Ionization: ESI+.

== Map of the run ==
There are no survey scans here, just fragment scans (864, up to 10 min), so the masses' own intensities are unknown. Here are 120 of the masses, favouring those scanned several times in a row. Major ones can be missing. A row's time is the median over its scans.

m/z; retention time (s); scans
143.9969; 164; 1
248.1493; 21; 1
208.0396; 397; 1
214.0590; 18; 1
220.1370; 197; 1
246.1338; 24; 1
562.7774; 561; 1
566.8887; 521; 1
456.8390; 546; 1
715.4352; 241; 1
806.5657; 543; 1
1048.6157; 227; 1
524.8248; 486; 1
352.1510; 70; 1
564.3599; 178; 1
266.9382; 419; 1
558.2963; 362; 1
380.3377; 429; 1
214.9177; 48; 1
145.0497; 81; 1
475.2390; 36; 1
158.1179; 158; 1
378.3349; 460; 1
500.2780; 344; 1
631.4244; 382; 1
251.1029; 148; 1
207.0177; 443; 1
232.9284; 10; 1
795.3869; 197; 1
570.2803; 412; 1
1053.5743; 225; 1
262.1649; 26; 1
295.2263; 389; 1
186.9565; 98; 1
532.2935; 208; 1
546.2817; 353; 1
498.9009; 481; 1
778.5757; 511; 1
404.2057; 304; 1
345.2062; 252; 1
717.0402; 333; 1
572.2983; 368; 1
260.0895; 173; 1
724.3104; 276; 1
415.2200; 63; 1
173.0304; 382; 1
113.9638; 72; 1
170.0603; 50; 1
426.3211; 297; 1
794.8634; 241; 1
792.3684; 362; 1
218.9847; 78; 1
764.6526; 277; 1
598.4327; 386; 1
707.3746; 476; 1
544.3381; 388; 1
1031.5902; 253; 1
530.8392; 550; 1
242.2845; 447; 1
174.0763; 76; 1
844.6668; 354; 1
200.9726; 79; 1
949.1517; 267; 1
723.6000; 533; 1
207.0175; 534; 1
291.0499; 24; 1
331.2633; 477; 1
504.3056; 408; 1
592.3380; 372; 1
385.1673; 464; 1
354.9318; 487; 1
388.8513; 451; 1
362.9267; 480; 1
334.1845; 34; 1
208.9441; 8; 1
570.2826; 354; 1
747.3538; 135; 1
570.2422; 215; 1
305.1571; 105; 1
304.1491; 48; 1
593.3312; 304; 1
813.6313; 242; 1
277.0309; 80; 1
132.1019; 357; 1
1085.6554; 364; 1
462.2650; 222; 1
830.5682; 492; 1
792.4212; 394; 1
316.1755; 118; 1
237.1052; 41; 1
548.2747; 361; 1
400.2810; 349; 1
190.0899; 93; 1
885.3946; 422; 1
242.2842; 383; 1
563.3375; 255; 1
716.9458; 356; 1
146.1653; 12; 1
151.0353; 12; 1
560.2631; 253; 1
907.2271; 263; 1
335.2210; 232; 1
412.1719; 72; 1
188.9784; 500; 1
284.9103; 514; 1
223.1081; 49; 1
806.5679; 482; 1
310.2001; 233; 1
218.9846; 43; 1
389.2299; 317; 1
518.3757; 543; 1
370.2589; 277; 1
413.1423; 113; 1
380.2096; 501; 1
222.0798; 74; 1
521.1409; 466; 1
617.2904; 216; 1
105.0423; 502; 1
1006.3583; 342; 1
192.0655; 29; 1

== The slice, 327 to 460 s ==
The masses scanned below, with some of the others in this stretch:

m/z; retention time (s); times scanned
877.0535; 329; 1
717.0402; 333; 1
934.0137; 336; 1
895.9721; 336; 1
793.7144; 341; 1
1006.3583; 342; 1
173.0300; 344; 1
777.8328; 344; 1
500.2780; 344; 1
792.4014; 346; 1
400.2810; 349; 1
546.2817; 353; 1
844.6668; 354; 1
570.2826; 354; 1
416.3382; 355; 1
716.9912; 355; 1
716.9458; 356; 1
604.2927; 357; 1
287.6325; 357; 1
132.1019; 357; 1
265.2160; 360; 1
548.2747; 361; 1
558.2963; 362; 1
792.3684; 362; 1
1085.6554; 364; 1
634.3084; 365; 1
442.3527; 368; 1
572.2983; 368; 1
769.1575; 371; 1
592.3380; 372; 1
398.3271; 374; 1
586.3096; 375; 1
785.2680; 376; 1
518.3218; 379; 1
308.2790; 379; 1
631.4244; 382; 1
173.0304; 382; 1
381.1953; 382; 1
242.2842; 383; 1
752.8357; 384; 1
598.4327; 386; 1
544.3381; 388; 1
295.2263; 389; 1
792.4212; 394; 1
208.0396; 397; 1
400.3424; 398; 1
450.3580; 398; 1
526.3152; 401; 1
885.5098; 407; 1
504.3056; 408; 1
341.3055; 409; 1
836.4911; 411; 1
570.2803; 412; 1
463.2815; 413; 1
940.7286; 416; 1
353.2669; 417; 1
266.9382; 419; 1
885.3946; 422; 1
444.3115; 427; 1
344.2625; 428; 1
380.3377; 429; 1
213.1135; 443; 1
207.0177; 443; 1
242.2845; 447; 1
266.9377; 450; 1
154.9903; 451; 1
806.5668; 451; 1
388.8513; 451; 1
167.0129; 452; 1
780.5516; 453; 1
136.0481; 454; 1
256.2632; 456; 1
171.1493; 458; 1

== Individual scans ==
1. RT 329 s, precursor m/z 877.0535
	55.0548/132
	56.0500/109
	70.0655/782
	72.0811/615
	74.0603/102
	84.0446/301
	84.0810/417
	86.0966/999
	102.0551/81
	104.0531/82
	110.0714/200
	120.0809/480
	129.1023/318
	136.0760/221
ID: Small ions: 136.0760 C8H10NO+, 120.0809 C8H10N+, 110.0714 C5H8N3+, 102.0551 C4H8NO2+, 86.0966 C5H12N+, 84.0810 C5H10N+, 84.0446 C4H6NO+, 74.0603 C3H8NO+, 72.0811 C4H10N+, 70.0655 C4H8N+, 56.0500 C3H6N+, 55.0548 C4H7+. Commonly read as 136.0760 (tyrosine immonium), 120.0809 (phenylalanine immonium), 110.0714 (histidine immonium), though other structures fit.

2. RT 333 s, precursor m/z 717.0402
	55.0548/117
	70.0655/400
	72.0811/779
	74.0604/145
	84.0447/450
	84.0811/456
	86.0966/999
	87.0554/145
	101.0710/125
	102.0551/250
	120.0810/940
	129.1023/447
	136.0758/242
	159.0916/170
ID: Small ions: 159.0916 C10H11N2+, 120.0810 C8H10N+, 102.0551 C4H8NO2+, 101.0710 C4H9N2O+, 87.0554 C3H7N2O+, 86.0966 C5H12N+, 84.0811 C5H10N+, 84.0447 C4H6NO+, 74.0604 C3H8NO+, 72.0811 C4H10N+, 70.0655 C4H8N+, 55.0548 C4H7+. Commonly read as 159.0916 (tryptophan immonium), 120.0810 (phenylalanine immonium), 86.0966 (leucine or isoleucine immonium), though other structures fit.

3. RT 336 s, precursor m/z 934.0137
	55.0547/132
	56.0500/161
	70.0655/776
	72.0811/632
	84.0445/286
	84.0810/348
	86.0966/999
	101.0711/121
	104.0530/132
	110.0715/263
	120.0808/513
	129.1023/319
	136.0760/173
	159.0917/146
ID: Small ions: 159.0917 C10H11N2+, 136.0760 C8H10NO+, 120.0808 C8H10N+, 101.0711 C4H9N2O+, 86.0966 C5H12N+, 84.0810 C5H10N+, 84.0445 C4H6NO+, 72.0811 C4H10N+, 70.0655 C4H8N+, 56.0500 C3H6N+, 55.0547 C4H7+. Commonly read as 136.0760 (tyrosine immonium), 120.0808 (phenylalanine immonium), 86.0966 (leucine or isoleucine immonium), though other structures fit.

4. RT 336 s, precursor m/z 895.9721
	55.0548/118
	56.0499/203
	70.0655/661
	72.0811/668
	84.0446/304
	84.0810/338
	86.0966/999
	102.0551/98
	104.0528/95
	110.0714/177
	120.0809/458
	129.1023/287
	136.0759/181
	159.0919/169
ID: Small ions: 159.0919 C10H11N2+, 136.0759 C8H10NO+, 120.0809 C8H10N+, 102.0551 C4H8NO2+, 86.0966 C5H12N+, 84.0810 C5H10N+, 84.0446 C4H6NO+, 72.0811 C4H10N+, 70.0655 C4H8N+, 56.0499 C3H6N+, 55.0548 C4H7+. Commonly read as 159.0919 (tryptophan immonium), 136.0759 (tyrosine immonium), 120.0809 (phenylalanine immonium), though other structures fit.

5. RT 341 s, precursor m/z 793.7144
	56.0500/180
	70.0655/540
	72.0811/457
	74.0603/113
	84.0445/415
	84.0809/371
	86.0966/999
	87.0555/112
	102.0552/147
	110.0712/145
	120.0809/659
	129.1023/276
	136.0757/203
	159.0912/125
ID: Small ions: 159.0912 C10H11N2+, 120.0809 C8H10N+, 110.0712 C5H8N3+, 102.0552 C4H8NO2+, 87.0555 C3H7N2O+, 86.0966 C5H12N+, 84.0809 C5H10N+, 84.0445 C4H6NO+, 74.0603 C3H8NO+, 72.0811 C4H10N+, 70.0655 C4H8N+, 56.0500 C3H6N+. Commonly read as 120.0809 (phenylalanine immonium), 86.0966 (leucine or isoleucine immonium), 84.0809 (lysine or pipecolate immonium), though other structures fit.

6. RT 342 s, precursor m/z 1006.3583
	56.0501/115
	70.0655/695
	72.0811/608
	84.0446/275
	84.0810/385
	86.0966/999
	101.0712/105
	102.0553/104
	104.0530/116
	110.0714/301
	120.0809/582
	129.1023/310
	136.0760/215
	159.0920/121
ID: Small ions: 159.0920 C10H11N2+, 136.0760 C8H10NO+, 120.0809 C8H10N+, 102.0553 C4H8NO2+, 101.0712 C4H9N2O+, 86.0966 C5H12N+, 84.0810 C5H10N+, 84.0446 C4H6NO+, 72.0811 C4H10N+, 70.0655 C4H8N+, 56.0501 C3H6N+. Commonly read as 136.0760 (tyrosine immonium), 120.0809 (phenylalanine immonium), 86.0966 (leucine or isoleucine immonium), though other structures fit.

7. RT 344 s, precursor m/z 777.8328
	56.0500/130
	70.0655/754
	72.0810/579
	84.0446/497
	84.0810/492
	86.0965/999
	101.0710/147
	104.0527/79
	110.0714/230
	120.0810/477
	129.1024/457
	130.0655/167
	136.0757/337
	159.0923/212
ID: Small ions: 159.0923 C10H11N2+, 130.0655 C9H8N+, 129.1024 C6H13N2O+, 120.0810 C8H10N+, 101.0710 C4H9N2O+, 86.0965 C5H12N+, 84.0810 C5H10N+, 84.0446 C4H6NO+, 72.0810 C4H10N+, 70.0655 C4H8N+, 56.0500 C3H6N+. Commonly read as 159.0923 (tryptophan immonium), 130.0655 (indole methylene), 120.0810 (phenylalanine immonium), though other structures fit.

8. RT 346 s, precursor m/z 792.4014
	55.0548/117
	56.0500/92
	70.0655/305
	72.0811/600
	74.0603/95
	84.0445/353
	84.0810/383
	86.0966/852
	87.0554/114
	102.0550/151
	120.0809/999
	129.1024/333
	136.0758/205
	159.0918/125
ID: Small ions: 159.0918 C10H11N2+, 129.1024 C6H13N2O+, 120.0809 C8H10N+, 102.0550 C4H8NO2+, 87.0554 C3H7N2O+, 86.0966 C5H12N+, 84.0810 C5H10N+, 84.0445 C4H6NO+, 74.0603 C3H8NO+, 72.0811 C4H10N+, 70.0655 C4H8N+, 56.0500 C3H6N+, 55.0548 C4H7+. Commonly read as 120.0809 (phenylalanine immonium), 84.0810 (lysine or pipecolate immonium), 84.0445 (glutamate or glutamine fragment), though other structures fit.

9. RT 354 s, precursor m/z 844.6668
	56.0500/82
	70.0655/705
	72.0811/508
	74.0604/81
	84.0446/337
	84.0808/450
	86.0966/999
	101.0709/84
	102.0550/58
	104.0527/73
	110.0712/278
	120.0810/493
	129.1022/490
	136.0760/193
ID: Small ions: 136.0760 C8H10NO+, 120.0810 C8H10N+, 110.0712 C5H8N3+, 102.0550 C4H8NO2+, 101.0709 C4H9N2O+, 86.0966 C5H12N+, 84.0808 C5H10N+, 84.0446 C4H6NO+, 74.0604 C3H8NO+, 72.0811 C4H10N+, 70.0655 C4H8N+, 56.0500 C3H6N+. Commonly read as 136.0760 (tyrosine immonium), 120.0810 (phenylalanine immonium), 110.0712 (histidine immonium), though other structures fit.

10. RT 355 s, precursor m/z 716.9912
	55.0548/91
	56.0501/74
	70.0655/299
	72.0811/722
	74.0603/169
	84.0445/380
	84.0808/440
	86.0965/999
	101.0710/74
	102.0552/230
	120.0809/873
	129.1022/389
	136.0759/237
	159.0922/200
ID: Small ions: 159.0922 C10H11N2+, 136.0759 C8H10NO+, 120.0809 C8H10N+, 102.0552 C4H8NO2+, 101.0710 C4H9N2O+, 86.0965 C5H12N+, 84.0808 C5H10N+, 84.0445 C4H6NO+, 74.0603 C3H8NO+, 72.0811 C4H10N+, 70.0655 C4H8N+, 56.0501 C3H6N+, 55.0548 C4H7+. Commonly read as 159.0922 (tryptophan immonium), 136.0759 (tyrosine immonium), 120.0809 (phenylalanine immonium), though other structures fit.

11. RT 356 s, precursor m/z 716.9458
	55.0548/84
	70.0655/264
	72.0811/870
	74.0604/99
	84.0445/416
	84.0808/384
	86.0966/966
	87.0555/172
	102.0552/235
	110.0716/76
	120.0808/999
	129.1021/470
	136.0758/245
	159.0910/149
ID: Small ions: 159.0910 C10H11N2+, 120.0808 C8H10N+, 102.0552 C4H8NO2+, 87.0555 C3H7N2O+, 86.0966 C5H12N+, 84.0808 C5H10N+, 84.0445 C4H6NO+, 74.0604 C3H8NO+, 72.0811 C4H10N+, 70.0655 C4H8N+, 55.0548 C4H7+. Commonly read as 120.0808 (phenylalanine immonium), 86.0966 (leucine or isoleucine immonium), 84.0808 (lysine or pipecolate immonium), though other structures fit.

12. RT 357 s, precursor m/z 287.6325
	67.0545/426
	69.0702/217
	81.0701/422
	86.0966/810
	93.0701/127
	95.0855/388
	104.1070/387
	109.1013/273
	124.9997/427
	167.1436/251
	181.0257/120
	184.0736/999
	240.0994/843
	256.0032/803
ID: Small ions: 86.0966 C5H12N+, 81.0701 C6H9+, 69.0702 C5H9+, 67.0545 C5H7+.

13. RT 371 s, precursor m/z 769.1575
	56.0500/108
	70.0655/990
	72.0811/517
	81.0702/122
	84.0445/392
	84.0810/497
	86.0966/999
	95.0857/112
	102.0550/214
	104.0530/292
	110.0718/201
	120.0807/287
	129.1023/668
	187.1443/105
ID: Small ions: 120.0807 C8H10N+, 102.0550 C4H8NO2+, 95.0857 C7H11+, 86.0966 C5H12N+, 84.0810 C5H10N+, 84.0445 C4H6NO+, 81.0702 C6H9+, 72.0811 C4H10N+, 70.0655 C4H8N+, 56.0500 C3H6N+. Commonly read as 120.0807 (phenylalanine immonium), 86.0966 (leucine or isoleucine immonium), 84.0810 (lysine or pipecolate immonium), though other structures fit.

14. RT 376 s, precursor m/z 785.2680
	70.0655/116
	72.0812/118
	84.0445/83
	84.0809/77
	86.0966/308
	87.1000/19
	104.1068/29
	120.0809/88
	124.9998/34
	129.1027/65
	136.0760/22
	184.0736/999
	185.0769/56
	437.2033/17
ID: Small ions: 129.1027 C6H13N2O+, 120.0809 C8H10N+, 86.0966 C5H12N+, 84.0809 C5H10N+, 84.0445 C4H6NO+, 72.0812 C4H10N+, 70.0655 C4H8N+.

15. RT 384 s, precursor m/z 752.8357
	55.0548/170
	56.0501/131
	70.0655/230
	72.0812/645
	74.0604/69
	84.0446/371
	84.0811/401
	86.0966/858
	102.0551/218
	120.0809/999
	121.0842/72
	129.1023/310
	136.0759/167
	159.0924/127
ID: Small ions: 136.0759 C8H10NO+, 120.0809 C8H10N+, 102.0551 C4H8NO2+, 86.0966 C5H12N+, 84.0811 C5H10N+, 84.0446 C4H6NO+, 74.0604 C3H8NO+, 72.0812 C4H10N+, 70.0655 C4H8N+, 56.0501 C3H6N+, 55.0548 C4H7+. Commonly read as 136.0759 (tyrosine immonium), 120.0809 (phenylalanine immonium), 86.0966 (leucine or isoleucine immonium), though other structures fit.

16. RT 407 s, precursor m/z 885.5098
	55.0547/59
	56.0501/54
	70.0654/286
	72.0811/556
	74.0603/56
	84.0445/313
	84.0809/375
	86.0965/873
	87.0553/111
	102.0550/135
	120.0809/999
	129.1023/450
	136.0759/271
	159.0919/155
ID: Small ions: 159.0919 C10H11N2+, 136.0759 C8H10NO+, 120.0809 C8H10N+, 102.0550 C4H8NO2+, 87.0553 C3H7N2O+, 86.0965 C5H12N+, 84.0809 C5H10N+, 84.0445 C4H6NO+, 74.0603 C3H8NO+, 72.0811 C4H10N+, 70.0654 C4H8N+, 56.0501 C3H6N+, 55.0547 C4H7+. Commonly read as 159.0919 (tryptophan immonium), 136.0759 (tyrosine immonium), 120.0809 (phenylalanine immonium), though other structures fit.

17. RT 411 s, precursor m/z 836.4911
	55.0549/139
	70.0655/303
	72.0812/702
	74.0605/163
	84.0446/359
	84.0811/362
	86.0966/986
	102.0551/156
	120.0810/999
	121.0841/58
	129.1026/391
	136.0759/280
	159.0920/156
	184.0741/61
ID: Small ions: 159.0920 C10H11N2+, 136.0759 C8H10NO+, 129.1026 C6H13N2O+, 120.0810 C8H10N+, 102.0551 C4H8NO2+, 86.0966 C5H12N+, 84.0811 C5H10N+, 84.0446 C4H6NO+, 74.0605 C3H8NO+, 72.0812 C4H10N+, 70.0655 C4H8N+, 55.0549 C4H7+. Commonly read as 159.0920 (tryptophan immonium), 136.0759 (tyrosine immonium), 120.0810 (phenylalanine immonium), though other structures fit.

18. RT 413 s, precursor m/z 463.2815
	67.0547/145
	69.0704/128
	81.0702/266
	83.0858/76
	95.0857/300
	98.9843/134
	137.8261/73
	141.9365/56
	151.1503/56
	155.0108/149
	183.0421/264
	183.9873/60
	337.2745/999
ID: Ion C23H44O7P+, likely [M+H]+ of C23H43O7P; structure open. (p = 0.96). Likely class: Glycerophospholipids.
Assigned peaks: 67.0547 = C5H7+; 69.0704 = C5H9+; 81.0702 = C6H9+; 83.0858 = C6H11+; 95.0857 = C7H11+; 98.9843 = H4O4P+; 155.0108 = C3H8O5P+; 183.0421 = C5H12O5P+; 337.2745 = C21H37O3+
Ranked candidates for C23H43O7P [M+H]+: CCCCCC=CCC=CCCCCCCCC(=O)OCC(O)COP(=O)(O)OCC, p=0.50; CCCCCC=CCC=CCCCCCCCC(=O)OC(CO)COP(=O)(O)OCC (in silico), p=0.03; not listed, p=0.47

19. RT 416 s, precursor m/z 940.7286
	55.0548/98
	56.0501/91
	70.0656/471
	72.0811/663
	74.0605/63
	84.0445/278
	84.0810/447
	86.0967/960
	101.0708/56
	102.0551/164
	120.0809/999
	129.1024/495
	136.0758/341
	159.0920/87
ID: Small ions: 159.0920 C10H11N2+, 120.0809 C8H10N+, 102.0551 C4H8NO2+, 101.0708 C4H9N2O+, 86.0967 C5H12N+, 84.0810 C5H10N+, 84.0445 C4H6NO+, 74.0605 C3H8NO+, 72.0811 C4H10N+, 70.0656 C4H8N+, 56.0501 C3H6N+, 55.0548 C4H7+. Commonly read as 120.0809 (phenylalanine immonium), 86.0967 (leucine or isoleucine immonium), 84.0810 (lysine or pipecolate immonium), though other structures fit.

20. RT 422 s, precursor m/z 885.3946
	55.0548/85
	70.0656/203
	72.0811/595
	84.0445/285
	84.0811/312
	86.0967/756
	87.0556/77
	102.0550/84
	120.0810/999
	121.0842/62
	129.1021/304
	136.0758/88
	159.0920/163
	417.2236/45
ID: Small ions: 159.0920 C10H11N2+, 120.0810 C8H10N+, 102.0550 C4H8NO2+, 87.0556 C3H7N2O+, 86.0967 C5H12N+, 84.0811 C5H10N+, 84.0445 C4H6NO+, 72.0811 C4H10N+, 70.0656 C4H8N+, 55.0548 C4H7+. Commonly read as 159.0920 (tryptophan immonium), 120.0810 (phenylalanine immonium), 86.0967 (leucine or isoleucine immonium), though other structures fit.

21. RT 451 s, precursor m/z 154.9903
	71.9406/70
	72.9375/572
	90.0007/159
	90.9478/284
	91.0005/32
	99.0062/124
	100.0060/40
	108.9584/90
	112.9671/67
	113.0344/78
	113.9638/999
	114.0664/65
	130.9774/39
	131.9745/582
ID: Likely inorganic or metal-containing ion. (p = 0.80)

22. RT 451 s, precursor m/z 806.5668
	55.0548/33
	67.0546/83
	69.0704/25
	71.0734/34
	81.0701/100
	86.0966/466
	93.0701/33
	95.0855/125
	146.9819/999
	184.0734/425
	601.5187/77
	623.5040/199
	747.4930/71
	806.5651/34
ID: Ion C44H82NNaO8P+, likely [M+Na]+ of C44H82NO8P; structure open. (p = 0.81).
Assigned peaks: 67.0546 = C5H7+; 81.0701 = C6H9+; 86.0966 = C5H12N+; 95.0855 = C7H11+; 146.9819 = C2H5NaO4P+; 747.4930 = C41H73NaO8P+; 806.5651 = C44H82NNaO8P+ precursor

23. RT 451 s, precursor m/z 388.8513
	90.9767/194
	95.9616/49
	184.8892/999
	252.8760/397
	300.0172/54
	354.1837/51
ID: Likely inorganic or metal-containing ion. (p = 0.80)

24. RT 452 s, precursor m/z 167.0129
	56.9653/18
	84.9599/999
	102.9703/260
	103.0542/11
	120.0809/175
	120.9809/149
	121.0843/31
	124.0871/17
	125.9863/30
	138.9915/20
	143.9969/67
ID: Reads as calcium adduct ion (CaC5H7N2O2+). (p = 0.86)

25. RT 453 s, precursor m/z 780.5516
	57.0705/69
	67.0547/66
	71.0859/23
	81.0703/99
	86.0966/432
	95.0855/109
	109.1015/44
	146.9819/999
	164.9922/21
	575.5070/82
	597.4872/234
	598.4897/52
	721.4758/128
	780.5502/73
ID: Ion C42H80NNaO8P+, likely [M+Na]+ of C42H80NO8P; structure open. (p = 0.88). Likely class: Glycerophospholipids.
Assigned peaks: 57.0705 = C4H9+; 67.0547 = C5H7+; 81.0703 = C6H9+; 86.0966 = C5H12N+; 95.0855 = C7H11+; 109.1015 = C8H13+; 146.9819 = C2H5NaO4P+; 721.4758 = C39H71NaO8P+; 780.5502 = C42H80NNaO8P+ precursor

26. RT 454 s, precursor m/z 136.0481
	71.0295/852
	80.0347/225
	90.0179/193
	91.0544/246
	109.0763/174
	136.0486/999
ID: Best ion formula, uncertain: C4H7N3NaO+. This ion alone may not settle the call.

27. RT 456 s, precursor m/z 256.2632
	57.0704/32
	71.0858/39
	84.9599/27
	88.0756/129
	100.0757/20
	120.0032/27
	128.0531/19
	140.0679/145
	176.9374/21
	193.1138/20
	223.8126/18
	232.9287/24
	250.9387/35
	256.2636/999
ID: Ion C16H34NO+, likely [M+H]+ of C16H33NO; structure open.

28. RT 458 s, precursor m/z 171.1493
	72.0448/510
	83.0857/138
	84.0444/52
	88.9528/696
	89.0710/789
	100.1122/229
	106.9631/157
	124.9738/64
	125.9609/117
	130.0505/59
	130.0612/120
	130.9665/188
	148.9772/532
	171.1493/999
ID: Ion C9H19N2O+, likely [M+H]+ of C9H18N2O; structure open.

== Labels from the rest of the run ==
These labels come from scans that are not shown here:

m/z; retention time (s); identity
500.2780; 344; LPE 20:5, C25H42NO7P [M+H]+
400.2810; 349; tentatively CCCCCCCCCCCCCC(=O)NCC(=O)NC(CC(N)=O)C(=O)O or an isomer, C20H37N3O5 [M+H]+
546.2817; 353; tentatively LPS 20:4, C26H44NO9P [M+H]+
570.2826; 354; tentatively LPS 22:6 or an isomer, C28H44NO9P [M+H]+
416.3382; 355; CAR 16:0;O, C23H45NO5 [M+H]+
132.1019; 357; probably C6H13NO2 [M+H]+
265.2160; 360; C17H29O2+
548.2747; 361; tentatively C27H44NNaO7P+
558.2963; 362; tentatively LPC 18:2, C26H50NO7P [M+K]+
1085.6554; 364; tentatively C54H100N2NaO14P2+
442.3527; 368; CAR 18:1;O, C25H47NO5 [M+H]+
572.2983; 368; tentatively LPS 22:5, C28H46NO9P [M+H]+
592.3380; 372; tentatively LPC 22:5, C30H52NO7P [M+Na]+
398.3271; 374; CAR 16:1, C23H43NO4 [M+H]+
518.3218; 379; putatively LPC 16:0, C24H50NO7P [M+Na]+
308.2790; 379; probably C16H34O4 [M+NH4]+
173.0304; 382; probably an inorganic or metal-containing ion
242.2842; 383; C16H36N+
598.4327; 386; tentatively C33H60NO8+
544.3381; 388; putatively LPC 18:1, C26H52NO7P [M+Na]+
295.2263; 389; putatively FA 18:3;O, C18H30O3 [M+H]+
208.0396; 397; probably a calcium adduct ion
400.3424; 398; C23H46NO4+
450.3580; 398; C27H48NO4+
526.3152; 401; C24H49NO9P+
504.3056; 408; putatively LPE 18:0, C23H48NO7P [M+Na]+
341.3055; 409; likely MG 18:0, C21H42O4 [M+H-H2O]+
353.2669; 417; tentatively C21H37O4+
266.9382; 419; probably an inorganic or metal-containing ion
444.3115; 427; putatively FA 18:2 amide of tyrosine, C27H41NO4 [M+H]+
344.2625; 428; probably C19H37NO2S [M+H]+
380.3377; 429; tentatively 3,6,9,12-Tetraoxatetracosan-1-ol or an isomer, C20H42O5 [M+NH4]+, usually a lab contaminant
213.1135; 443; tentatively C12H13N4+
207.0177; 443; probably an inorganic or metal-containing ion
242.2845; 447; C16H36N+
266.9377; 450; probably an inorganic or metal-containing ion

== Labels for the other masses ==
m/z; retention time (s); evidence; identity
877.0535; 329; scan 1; unlabelled
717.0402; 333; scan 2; unlabelled
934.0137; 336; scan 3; unlabelled
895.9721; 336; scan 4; unlabelled
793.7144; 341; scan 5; unlabelled
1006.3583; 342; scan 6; unlabelled
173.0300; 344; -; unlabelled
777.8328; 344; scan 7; unlabelled
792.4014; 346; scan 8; unlabelled
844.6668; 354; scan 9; unlabelled
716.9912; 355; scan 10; unlabelled
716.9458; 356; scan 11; unlabelled
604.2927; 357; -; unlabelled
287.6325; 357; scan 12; unlabelled
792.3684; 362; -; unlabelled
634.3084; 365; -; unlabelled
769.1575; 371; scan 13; unlabelled
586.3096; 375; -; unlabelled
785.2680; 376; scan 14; unlabelled
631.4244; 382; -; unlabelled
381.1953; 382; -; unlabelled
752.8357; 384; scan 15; unlabelled
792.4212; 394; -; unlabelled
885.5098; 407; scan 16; unlabelled
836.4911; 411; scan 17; unlabelled
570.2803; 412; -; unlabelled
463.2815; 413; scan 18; probably C23H43O7P [M+H]+
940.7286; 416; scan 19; unlabelled
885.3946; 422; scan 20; unlabelled
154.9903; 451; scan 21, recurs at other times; probably an inorganic or metal-containing ion (perhaps background, or a peak's tail)
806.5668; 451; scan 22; probably C44H82NO8P [M+Na]+
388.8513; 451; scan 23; probably an inorganic or metal-containing ion
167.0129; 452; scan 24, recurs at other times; probably a calcium adduct ion (perhaps background, or a peak's tail)
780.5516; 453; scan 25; probably C42H80NO8P [M+Na]+
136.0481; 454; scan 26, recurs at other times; tentatively C4H7N3NaO+ (perhaps background, or a peak's tail)
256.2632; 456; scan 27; probably C16H33NO [M+H]+
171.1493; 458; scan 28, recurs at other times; probably C9H18N2O [M+H]+ (perhaps background, or a peak's tail)